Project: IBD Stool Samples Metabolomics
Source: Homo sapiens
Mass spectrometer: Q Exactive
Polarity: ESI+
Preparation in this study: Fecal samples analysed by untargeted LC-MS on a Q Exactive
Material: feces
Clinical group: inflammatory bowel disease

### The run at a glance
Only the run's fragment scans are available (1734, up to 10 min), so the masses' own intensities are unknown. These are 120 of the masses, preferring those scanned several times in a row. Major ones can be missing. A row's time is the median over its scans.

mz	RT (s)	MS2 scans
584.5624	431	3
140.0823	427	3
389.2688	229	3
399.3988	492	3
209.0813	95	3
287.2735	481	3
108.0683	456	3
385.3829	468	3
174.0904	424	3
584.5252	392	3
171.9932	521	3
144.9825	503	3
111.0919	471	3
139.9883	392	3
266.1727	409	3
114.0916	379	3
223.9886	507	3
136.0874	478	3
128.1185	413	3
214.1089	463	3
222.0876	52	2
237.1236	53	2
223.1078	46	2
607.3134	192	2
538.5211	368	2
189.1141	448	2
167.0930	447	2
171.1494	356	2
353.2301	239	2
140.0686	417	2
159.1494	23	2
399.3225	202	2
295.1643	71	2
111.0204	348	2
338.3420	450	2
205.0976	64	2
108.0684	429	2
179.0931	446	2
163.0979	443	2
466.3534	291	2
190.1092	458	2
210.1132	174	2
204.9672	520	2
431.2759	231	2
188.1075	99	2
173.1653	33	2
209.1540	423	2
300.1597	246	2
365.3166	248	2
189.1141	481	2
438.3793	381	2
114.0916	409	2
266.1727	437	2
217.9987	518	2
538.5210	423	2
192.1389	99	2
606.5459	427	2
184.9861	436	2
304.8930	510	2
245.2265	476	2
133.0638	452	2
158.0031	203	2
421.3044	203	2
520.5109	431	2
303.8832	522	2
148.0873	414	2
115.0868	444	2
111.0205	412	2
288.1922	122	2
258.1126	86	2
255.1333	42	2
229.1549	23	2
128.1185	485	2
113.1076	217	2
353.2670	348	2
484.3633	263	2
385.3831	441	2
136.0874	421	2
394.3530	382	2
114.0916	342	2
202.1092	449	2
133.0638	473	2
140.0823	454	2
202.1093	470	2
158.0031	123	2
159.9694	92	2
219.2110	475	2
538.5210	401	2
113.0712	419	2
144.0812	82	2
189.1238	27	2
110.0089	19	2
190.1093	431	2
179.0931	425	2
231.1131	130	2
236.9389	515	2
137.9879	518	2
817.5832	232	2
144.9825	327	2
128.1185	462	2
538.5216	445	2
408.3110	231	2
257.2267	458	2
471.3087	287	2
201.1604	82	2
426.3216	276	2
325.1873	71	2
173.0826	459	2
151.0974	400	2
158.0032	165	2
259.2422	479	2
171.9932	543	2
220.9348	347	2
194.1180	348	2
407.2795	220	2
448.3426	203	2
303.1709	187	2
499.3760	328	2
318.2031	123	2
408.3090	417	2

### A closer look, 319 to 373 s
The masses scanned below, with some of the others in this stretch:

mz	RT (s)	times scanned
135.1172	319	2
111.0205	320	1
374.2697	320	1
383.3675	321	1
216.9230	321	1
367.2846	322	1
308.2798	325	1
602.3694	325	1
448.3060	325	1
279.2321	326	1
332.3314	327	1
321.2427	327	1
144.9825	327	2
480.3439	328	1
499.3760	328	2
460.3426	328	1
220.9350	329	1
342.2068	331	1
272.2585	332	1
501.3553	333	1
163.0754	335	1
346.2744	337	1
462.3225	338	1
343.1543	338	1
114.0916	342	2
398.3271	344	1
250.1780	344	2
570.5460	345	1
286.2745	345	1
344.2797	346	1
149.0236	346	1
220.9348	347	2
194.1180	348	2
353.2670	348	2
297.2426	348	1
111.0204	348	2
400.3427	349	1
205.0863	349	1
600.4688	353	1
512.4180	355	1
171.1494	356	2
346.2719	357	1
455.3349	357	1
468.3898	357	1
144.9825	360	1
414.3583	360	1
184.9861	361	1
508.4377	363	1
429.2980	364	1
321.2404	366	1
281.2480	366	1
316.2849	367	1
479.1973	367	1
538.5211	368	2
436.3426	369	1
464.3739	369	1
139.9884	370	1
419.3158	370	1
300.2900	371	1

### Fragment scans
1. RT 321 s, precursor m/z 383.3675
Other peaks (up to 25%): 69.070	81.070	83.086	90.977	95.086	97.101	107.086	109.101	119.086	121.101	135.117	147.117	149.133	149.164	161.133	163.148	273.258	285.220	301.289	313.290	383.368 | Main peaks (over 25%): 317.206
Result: Tentative composition C28H47+. The call may need more than this one scan. Much of the strong signal is not assigned to this ion.

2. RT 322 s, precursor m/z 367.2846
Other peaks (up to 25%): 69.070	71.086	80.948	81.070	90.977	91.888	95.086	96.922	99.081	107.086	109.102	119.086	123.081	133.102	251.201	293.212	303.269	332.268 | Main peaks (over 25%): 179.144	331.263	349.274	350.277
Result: The ion is C22H39O4+.
Fragment ions: 69.070 = C5H9+; 71.086 = C5H11+; 81.070 = C6H9+; 95.086 = C7H11+; 99.081 = C6H11O+; 107.086 = C8H11+; 109.102 = C8H13+; 119.086 = C9H11+; 123.081 = C8H11O+; 133.102 = C10H13+; 179.144 = C12H19O+ (C10H20O3 lost); 251.201 = C16H27O2+ (C6H12O2 lost); 293.212 = C18H29O3+ (C4H10O lost); 303.269 = C21H35O+ (CH2O2 + H2O lost); 331.263 = C22H35O2+ (2 H2O lost); 349.274 = C22H37O3+ (H2O lost)

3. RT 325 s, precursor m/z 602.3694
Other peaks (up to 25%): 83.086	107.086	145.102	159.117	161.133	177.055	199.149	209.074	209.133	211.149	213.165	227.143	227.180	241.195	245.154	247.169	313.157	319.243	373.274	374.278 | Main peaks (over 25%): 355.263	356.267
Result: C34H52NO8+; most likely C34H48O8 as [M+NH4]+. No structure assigned.
Fragment ions: 145.102 = C11H13+; 159.117 = C12H15+; 177.055 = C10H9O3+; 209.133 = C16H17+; 213.165 = C16H21+; 245.154 = C16H21O2+; 247.169 = C16H23O2+; 319.243 = C24H31+; 355.263 = C24H35O2+; 373.274 = C24H37O3+

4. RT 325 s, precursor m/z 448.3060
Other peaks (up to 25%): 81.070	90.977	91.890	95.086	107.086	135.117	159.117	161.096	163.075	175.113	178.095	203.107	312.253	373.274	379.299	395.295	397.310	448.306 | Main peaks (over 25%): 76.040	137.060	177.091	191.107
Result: C26H42NO5+; most likely C26H41NO5 as [M+H]+. No structure assigned.
Fragment ions: 76.040 = C2H6NO2+; 81.070 = C6H9+; 95.086 = C7H11+; 107.086 = C8H11+; 135.117 = C10H15+; 137.060 = C8H9O2+; 159.117 = C12H15+; 161.096 = C11H13O+; 163.075 = C10H11O2+; 175.113 = C12H15O+; 177.091 = C11H13O2+; 191.107 = C12H15O2+; 203.107 = C13H15O2+; 373.274 = C24H37O3+ (C2H5NO2 lost); 448.306 = precursor
Chance of each structure for C26H41NO5 [M+H]+: Cc1cc(O)cc2c1OC(C)(CCCC(C)CCCC(C)CCC(=O)NCC(=O)O)CC2 (in silico), p=0.12; other, p=0.88

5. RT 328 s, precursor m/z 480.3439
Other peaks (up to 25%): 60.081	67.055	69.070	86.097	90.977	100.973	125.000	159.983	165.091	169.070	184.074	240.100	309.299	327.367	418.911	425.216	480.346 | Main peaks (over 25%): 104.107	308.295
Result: C24H51NO6P+; most likely C24H50NO6P as [M+H]+. No structure assigned.
Fragment ions: 60.081 = C3H10N+; 67.055 = C5H7+; 69.070 = C5H9+; 86.097 = C5H12N+; 104.107 = C5H14NO+; 125.000 = C2H6O4P+; 165.091 = C10H13O2+; 184.074 = C5H15NO4P+; 240.100 = C8H19NO5P+; 308.295 = C20H38NO+; 480.346 = precursor

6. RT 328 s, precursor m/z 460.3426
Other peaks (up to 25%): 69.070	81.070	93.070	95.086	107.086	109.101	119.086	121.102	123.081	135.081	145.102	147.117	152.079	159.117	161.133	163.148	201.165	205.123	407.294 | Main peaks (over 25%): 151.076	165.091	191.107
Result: The ion is C28H46NO4+.
Fragment ions: 69.070 = C5H9+; 81.070 = C6H9+; 93.070 = C7H9+; 95.086 = C7H11+; 107.086 = C8H11+; 109.101 = C8H13+; 119.086 = C9H11+; 121.102 = C9H13+; 123.081 = C8H11O+; 135.081 = C9H11O+; 145.102 = C11H13+; 147.117 = C11H15+; 151.076 = C9H11O2+; 159.117 = C12H15+; 161.133 = C12H17+; 163.148 = C12H19+; 165.091 = C10H13O2+; 191.107 = C12H15O2+; 201.165 = C15H21+; 205.123 = C13H17O2+

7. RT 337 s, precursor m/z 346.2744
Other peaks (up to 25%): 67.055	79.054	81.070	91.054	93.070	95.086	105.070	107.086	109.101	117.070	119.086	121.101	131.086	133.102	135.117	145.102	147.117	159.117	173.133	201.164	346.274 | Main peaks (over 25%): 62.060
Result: Fragments are those of a N-acylethanolamine. Mass fits NAE 20:5, C22H35NO2, as [M+H]+. The chain is known only by its carbons and double bonds.
Fragment ions: 62.060 = C2H8NO+; 67.055 = C5H7+; 79.054 = C6H7+; 81.070 = C6H9+; 91.054 = C7H7+; 93.070 = C7H9+; 95.086 = C7H11+; 105.070 = C8H9+; 107.086 = C8H11+; 109.101 = C8H13+; 117.070 = C9H9+; 119.086 = C9H11+; 121.101 = C9H13+; 131.086 = C10H11+; 133.102 = C10H13+; 135.117 = C10H15+; 145.102 = C11H13+; 147.117 = C11H15+ (C11H21NO2 lost); 159.117 = C12H15+ (C10H21NO2 lost); 173.133 = C13H17+ (C9H19NO2 lost); 201.164 = C15H21+ (C7H15NO2 lost); 346.274 = precursor

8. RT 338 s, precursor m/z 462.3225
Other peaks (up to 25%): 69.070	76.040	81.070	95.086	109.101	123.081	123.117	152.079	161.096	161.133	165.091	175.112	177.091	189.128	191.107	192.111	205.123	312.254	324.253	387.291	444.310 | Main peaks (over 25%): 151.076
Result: The ion is C27H44NO5+.
Fragment ions: 76.040 = C2H6NO2+; 95.086 = C7H11+; 151.076 = C9H11O2+; 165.091 = C10H13O2+; 175.112 = C12H15O+; 189.128 = C13H17O+; 191.107 = C12H15O2+; 205.123 = C13H17O2+; 312.254 = C18H34NO3+ (C9H10O2 lost)

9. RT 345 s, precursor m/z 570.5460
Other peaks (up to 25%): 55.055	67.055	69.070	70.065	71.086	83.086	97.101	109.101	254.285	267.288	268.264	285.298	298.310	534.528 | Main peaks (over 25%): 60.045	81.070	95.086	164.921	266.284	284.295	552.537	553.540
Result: C35H72NO4+; most likely C35H71NO4 as [M+H]+. No structure assigned.
Fragment ions: 55.055 = C4H7+; 60.045 = C2H6NO+; 67.055 = C5H7+; 69.070 = C5H9+; 70.065 = C4H8N+; 71.086 = C5H11+; 81.070 = C6H9+; 83.086 = C6H11+; 95.086 = C7H11+; 97.101 = C7H13+; 109.101 = C8H13+; 254.285 = C17H36N+; 266.284 = C18H36N+; 268.264 = C17H34NO+; 284.295 = C18H38NO+; 552.537 = C35H70NO3+ (H2O lost)

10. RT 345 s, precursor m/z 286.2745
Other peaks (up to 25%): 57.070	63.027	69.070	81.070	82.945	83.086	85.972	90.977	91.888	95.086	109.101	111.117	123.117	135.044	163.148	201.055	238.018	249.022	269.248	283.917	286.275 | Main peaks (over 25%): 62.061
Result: Fragments are those of a N-acylethanolamine. Mass fits NAE 15:0, C17H35NO2, as [M+H]+.
Fragment ions: 57.070 = C4H9+; 62.061 = C2H8NO+; 69.070 = C5H9+; 81.070 = C6H9+; 83.086 = C6H11+; 95.086 = C7H11+; 109.101 = C8H13+; 123.117 = C9H15+; 269.248 = C17H33O2+ (NH3 lost); 286.275 = precursor

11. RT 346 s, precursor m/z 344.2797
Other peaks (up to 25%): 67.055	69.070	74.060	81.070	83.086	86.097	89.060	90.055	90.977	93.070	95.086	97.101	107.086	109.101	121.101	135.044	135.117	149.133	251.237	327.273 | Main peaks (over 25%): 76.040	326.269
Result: The ion is C19H38NO4+. Likely class: Carboxylic acids and derivatives.
Fragment ions: 67.055 = C5H7+; 69.070 = C5H9+; 74.060 = C3H8NO+; 76.040 = C2H6NO2+; 81.070 = C6H9+; 83.086 = C6H11+; 86.097 = C5H12N+; 90.055 = C3H8NO2+; 93.070 = C7H9+; 95.086 = C7H11+; 97.101 = C7H13+; 107.086 = C8H11+; 109.101 = C8H13+; 121.101 = C9H13+; 135.044 = C8H7O2+; 135.117 = C10H15+; 149.133 = C11H17+; 251.237 = C17H31O+ (C2H7NO3 lost); 326.269 = C19H36NO3+ (H2O lost)

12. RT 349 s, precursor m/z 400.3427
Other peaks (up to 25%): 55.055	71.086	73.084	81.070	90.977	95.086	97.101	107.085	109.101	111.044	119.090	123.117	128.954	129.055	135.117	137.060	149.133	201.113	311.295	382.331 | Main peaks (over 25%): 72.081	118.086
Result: The ion is C23H46NO4+. Likely class: Carboxylic acids and derivatives.
Fragment ions: 55.055 = C4H7+; 71.086 = C5H11+; 72.081 = C4H10N+; 81.070 = C6H9+; 95.086 = C7H11+; 97.101 = C7H13+; 107.085 = C8H11+; 109.101 = C8H13+; 111.044 = C6H7O2+; 118.086 = C5H12NO2+; 123.117 = C9H15+; 129.055 = C6H9O3+; 135.117 = C10H15+; 137.060 = C8H9O2+; 149.133 = C11H17+; 201.113 = C10H17O4+ (C13H29N lost); 311.295 = C20H39O2+ (C3H7NO2 lost); 382.331 = C23H44NO3+ (H2O lost)

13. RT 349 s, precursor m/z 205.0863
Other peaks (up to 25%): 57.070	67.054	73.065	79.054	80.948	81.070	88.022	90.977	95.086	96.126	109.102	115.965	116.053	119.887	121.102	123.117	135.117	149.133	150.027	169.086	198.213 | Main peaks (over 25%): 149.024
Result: Tentative composition C12H13O3+.
Fragment ions: 57.070 = C4H9+ (C8H4O3 lost); 67.054 = C5H7+ (C7H6O3 lost); 81.070 = C6H9+ (C6H4O3 lost); 121.102 = C9H13+ (C3O3 lost); 149.024 = C8H5O3+ (C4H8 lost)
Chance of each structure for C12H14O4 [M+H-H2O]+: Monobutyl phthalate, CCCCOC(=O)c1ccccc1C(=O)O, p=0.10; other, p=0.90

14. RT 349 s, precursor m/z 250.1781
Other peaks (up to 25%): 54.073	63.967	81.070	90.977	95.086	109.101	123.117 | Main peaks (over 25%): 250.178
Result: The ion is C13H25NNaO2+. Another ion of the same compound would help confirm this.
Fragment ions: 81.070 = C6H9+ (C7H16NNaO2 lost); 95.086 = C7H11+ (C6H14NNaO2 lost); 109.101 = C8H13+ (C5H12NNaO2 lost); 123.117 = C9H15+ (C4H10NNaO2 lost); 250.178 = precursor

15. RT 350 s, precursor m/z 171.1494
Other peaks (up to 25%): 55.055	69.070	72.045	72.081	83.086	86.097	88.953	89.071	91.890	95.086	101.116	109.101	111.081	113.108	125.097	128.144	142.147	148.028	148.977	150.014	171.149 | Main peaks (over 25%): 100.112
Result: C9H19N2O+; most likely C9H18N2O as [M+H]+. No structure assigned.
Fragment ions: 72.045 = C3H6NO+ (C6H13N lost); 72.081 = C4H10N+ (C5H9NO lost); 83.086 = C6H11+ (C3H8N2O lost); 86.097 = C5H12N+ (C4H7NO lost); 89.071 = C3H9N2O+ (C6H10 lost); 100.112 = C6H14N+ (C3H5NO lost); 111.081 = C7H11O+ (C2H8N2 lost); 128.144 = C8H18N+ (HNCO lost); 171.149 = precursor
Chance of each structure for C9H18N2O [M+H]+: 3-amino-N-cyclohexylpropanamide, NCCC(=O)NC1CCCCC1, p=0.04; 1-Cyclohexyl-3-ethylurea, CCNC(=O)NC1CCCCC1, p=0.04; 2-amino-N-cyclohexylpropanamide, CC(N)C(=O)NC1CCCCC1, p=0.03; other, p=0.89

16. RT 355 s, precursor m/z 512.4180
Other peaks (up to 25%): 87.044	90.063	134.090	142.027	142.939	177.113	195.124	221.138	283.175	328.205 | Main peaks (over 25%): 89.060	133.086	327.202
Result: C26H58NO8+; most likely C26H54O8 as [M+NH4]+. No structure assigned.
Fragment ions: 89.060 = C4H9O2+; 133.086 = C6H13O3+; 177.113 = C8H17O4+; 327.202 = C14H31O8+ (C12H27N lost)

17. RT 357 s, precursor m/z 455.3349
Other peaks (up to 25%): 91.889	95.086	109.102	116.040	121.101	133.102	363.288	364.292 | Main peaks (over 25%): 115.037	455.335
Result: C24H48NaO6+; most likely C24H48O6 as [M+Na]+. No structure assigned.
Fragment ions: 115.037 = C3H8NaO3+; 363.288 = C21H40NaO3+ (C3H8O3 lost); 455.335 = precursor

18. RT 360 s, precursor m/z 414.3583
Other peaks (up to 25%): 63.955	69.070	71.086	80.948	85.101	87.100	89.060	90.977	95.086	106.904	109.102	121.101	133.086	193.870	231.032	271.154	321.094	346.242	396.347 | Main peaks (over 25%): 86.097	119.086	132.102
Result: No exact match. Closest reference: 3-hydroxyhexadecanoyl leucine, CCCCCCCCCCCCCC(O)CC(=O)NC(CC(C)C)C(=O)O ([M+H]+ 386.3265), shifted by +28.0313 (+C2H4). Likely C24H47NO4, observed as [M+H]+. The scaffold is a hypothesis.
Fragment ions: 69.070 = C5H9+; 71.086 = C5H11+; 85.101 = C6H13+; 86.097 = C5H12N+; 95.086 = C7H11+; 109.102 = C8H13+; 121.101 = C9H13+; 132.102 = C6H14NO2+

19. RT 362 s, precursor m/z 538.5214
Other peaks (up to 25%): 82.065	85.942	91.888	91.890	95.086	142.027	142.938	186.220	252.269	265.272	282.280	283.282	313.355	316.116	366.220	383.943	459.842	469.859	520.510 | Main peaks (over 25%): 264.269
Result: The fragments point to ceramide: Cer 18:1;O2/16:0, C34H67NO3, [M+H]+.
Fragment ions: 82.065 = C5H8N+; 95.086 = C7H11+; 252.269 = C17H34N+; 264.269 = C18H34N+; 282.280 = C18H36NO+; 520.510 = C34H66NO2+ (H2O lost)

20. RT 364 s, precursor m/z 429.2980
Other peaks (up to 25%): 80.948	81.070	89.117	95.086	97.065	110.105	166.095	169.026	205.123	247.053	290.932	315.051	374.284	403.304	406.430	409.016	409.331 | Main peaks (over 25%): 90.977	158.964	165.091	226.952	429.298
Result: By mass alone: 165.091 C10H13O2+, 95.086 C7H11+.

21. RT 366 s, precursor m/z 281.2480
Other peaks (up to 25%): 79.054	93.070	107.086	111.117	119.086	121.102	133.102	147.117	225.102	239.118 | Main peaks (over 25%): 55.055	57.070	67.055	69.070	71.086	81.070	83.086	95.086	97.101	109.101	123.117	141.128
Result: The ion is C18H33O2+. Likely class: Fatty Acyls.
Fragment ions: 55.055 = C4H7+; 57.070 = C4H9+; 67.055 = C5H7+; 69.070 = C5H9+; 71.086 = C5H11+; 79.054 = C6H7+; 81.070 = C6H9+; 83.086 = C6H11+ (C12H22O2 lost); 93.070 = C7H9+ (C11H24O2 lost); 95.086 = C7H11+ (C11H22O2 lost); 97.101 = C7H13+ (C11H20O2 lost); 107.086 = C8H11+ (C10H22O2 lost); 109.101 = C8H13+ (C10H20O2 lost); 111.117 = C8H15+ (C10H18O2 lost); 119.086 = C9H11+; 121.102 = C9H13+ (C9H20O2 lost); 123.117 = C9H15+ (C9H18O2 lost); 133.102 = C10H13+; 141.128 = C9H17O+ (C9H16O lost); 147.117 = C11H15+

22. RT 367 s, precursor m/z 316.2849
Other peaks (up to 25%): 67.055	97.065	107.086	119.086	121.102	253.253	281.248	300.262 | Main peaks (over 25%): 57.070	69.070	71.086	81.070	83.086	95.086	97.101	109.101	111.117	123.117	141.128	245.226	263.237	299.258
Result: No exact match. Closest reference: Neodihydroprotolichesterinic acid, CC1C(=O)OC(CCCCCCCCCC(C)(C)C)C1C(=O)O ([M+NH4]+ 344.2795), shifted by -27.9949 (-CO). That gives C18H34O3 ([M+NH4]+). The formula is firmer than the structure.
Fragment ions: 57.070 = C4H9+; 67.055 = C5H7+; 69.070 = C5H9+; 71.086 = C5H11+; 81.070 = C6H9+; 83.086 = C6H11+; 95.086 = C7H11+; 97.101 = C7H13+; 107.086 = C8H11+; 109.101 = C8H13+; 111.117 = C8H15+; 119.086 = C9H11+; 121.102 = C9H13+; 123.117 = C9H15+; 245.226 = C18H29+; 253.253 = C17H33O+ (CH5NO2 lost); 263.237 = C18H31O+ (2 H2O + NH3 lost); 281.248 = C18H33O2+ (H2O + NH3 lost); 299.258 = C18H35O3+ (NH3 lost)

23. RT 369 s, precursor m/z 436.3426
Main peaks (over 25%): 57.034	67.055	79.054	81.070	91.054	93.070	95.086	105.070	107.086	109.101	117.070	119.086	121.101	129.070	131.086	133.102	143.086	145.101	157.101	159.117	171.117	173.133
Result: The ion is C26H46NO4+.
Fragment ions: 57.034 = C3H5O+; 67.055 = C5H7+; 79.054 = C6H7+; 81.070 = C6H9+; 91.054 = C7H7+; 93.070 = C7H9+; 95.086 = C7H11+; 105.070 = C8H9+; 107.086 = C8H11+; 109.101 = C8H13+; 117.070 = C9H9+; 119.086 = C9H11+; 121.101 = C9H13+; 129.070 = C10H9+; 131.086 = C10H11+; 133.102 = C10H13+; 143.086 = C11H11+; 145.101 = C11H13+; 157.101 = C12H13+; 159.117 = C12H15+; 171.117 = C13H15+; 173.133 = C13H17+

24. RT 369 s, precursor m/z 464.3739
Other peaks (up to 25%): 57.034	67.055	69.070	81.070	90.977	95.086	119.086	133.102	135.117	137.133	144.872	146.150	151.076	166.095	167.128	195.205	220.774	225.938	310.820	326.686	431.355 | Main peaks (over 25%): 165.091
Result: The ion is C28H50NO4+.
Fragment ions: 57.034 = C3H5O+; 67.055 = C5H7+; 69.070 = C5H9+; 81.070 = C6H9+; 95.086 = C7H11+; 119.086 = C9H11+; 133.102 = C10H13+; 135.117 = C10H15+; 137.133 = C10H17+; 151.076 = C9H11O2+; 165.091 = C10H13O2+

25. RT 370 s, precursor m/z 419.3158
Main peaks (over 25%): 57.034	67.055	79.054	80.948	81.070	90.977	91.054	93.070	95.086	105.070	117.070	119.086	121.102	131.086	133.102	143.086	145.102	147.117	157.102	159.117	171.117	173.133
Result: The ion is C26H43O4+.
Fragment ions: 57.034 = C3H5O+; 67.055 = C5H7+; 79.054 = C6H7+; 81.070 = C6H9+; 91.054 = C7H7+; 93.070 = C7H9+; 95.086 = C7H11+; 105.070 = C8H9+; 117.070 = C9H9+; 119.086 = C9H11+; 121.102 = C9H13+; 131.086 = C10H11+; 133.102 = C10H13+; 143.086 = C11H11+; 145.102 = C11H13+; 147.117 = C11H15+; 157.102 = C12H13+; 159.117 = C12H15+; 171.117 = C13H15+; 173.133 = C13H17+

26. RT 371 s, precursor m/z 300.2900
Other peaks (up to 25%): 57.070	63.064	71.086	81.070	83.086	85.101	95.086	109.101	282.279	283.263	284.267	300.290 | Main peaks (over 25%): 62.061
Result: Palmitoylethanolamide, C18H37NO2, [M+H]+, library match (level 2). SMILES CCCCCCCCCCCCCCCC(=O)NCCO Lipid shorthand: NAE 16:0. Chain isomers are possible.
Fragment ions: 57.070 = C4H9+; 62.061 = C2H8NO+; 71.086 = C5H11+; 81.070 = C6H9+; 83.086 = C6H11+; 85.101 = C6H13+; 95.086 = C7H11+; 109.101 = C8H13+; 282.279 = C18H36NO+ (H2O lost); 283.263 = C18H35O2+ (NH3 lost); 300.290 = precursor

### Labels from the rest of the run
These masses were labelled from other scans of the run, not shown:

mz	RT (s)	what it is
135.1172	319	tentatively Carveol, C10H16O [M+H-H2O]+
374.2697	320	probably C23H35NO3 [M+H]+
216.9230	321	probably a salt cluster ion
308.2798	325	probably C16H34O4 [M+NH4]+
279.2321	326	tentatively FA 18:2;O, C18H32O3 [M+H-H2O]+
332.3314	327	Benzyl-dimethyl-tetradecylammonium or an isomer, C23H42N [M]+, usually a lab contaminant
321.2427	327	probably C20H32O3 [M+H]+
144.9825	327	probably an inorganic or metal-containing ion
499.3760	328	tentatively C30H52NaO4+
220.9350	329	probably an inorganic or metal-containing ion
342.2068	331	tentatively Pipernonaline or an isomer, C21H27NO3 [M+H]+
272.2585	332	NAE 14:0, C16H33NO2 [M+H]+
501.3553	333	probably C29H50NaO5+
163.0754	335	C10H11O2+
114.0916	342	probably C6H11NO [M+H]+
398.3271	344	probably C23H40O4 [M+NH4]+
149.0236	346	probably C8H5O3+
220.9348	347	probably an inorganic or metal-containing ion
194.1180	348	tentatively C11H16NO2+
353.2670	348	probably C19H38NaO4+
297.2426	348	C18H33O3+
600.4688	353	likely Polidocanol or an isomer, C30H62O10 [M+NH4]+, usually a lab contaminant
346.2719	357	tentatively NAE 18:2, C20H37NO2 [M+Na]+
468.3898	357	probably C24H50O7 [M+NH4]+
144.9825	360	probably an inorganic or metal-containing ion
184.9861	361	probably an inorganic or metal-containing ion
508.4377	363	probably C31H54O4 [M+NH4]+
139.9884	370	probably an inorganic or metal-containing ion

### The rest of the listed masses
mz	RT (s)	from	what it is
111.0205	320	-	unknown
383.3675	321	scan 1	tentatively C28H47+ (the spectrum may be mixed)
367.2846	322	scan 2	C22H39O4+
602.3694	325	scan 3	probably C34H48O8 [M+NH4]+
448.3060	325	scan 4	probably C26H41NO5 [M+H]+
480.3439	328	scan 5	probably C24H50NO6P [M+H]+
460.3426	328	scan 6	C28H46NO4+
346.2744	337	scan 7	NAE 20:5, C22H35NO2 [M+H]+
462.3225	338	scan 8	C27H44NO5+
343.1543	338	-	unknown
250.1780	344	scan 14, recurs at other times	probably C13H25NNaO2+ (perhaps background, or a peak's tail)
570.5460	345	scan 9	probably C35H71NO4 [M+H]+
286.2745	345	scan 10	NAE 15:0, C17H35NO2 [M+H]+
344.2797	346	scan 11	C19H38NO4+
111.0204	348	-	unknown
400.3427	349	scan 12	C23H46NO4+
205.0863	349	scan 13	tentatively C12H13O3+
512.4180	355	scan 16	probably C26H54O8 [M+NH4]+
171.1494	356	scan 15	probably C9H18N2O [M+H]+
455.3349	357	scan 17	probably C24H48O6 [M+Na]+
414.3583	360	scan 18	probably C24H47NO4 [M+H]+
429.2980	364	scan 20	unknown
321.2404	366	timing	probably [M+Na]+ of the molecule that gives 316.2849 (C18H34O3)
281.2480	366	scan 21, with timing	probably [M+H-H2O]+ of the molecule that gives 316.2849 (C18H34O3)
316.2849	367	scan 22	probably C18H34O3 [M+NH4]+
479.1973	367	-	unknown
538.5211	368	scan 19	Cer 18:1;O2/16:0, C34H67NO3 [M+H]+
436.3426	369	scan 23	C26H46NO4+
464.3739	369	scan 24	C28H50NO4+
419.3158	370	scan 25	C26H43O4+
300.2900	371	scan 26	putatively Palmitoylethanolamide or an isomer, C18H37NO2 [M+H]+

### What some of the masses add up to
- At 367 s, 3 masses probably come from one molecule, C18H34O3: 316.2849 [M+NH4]+, 321.2404 [M+Na]+ and 281.2480 [M+H-H2O]+.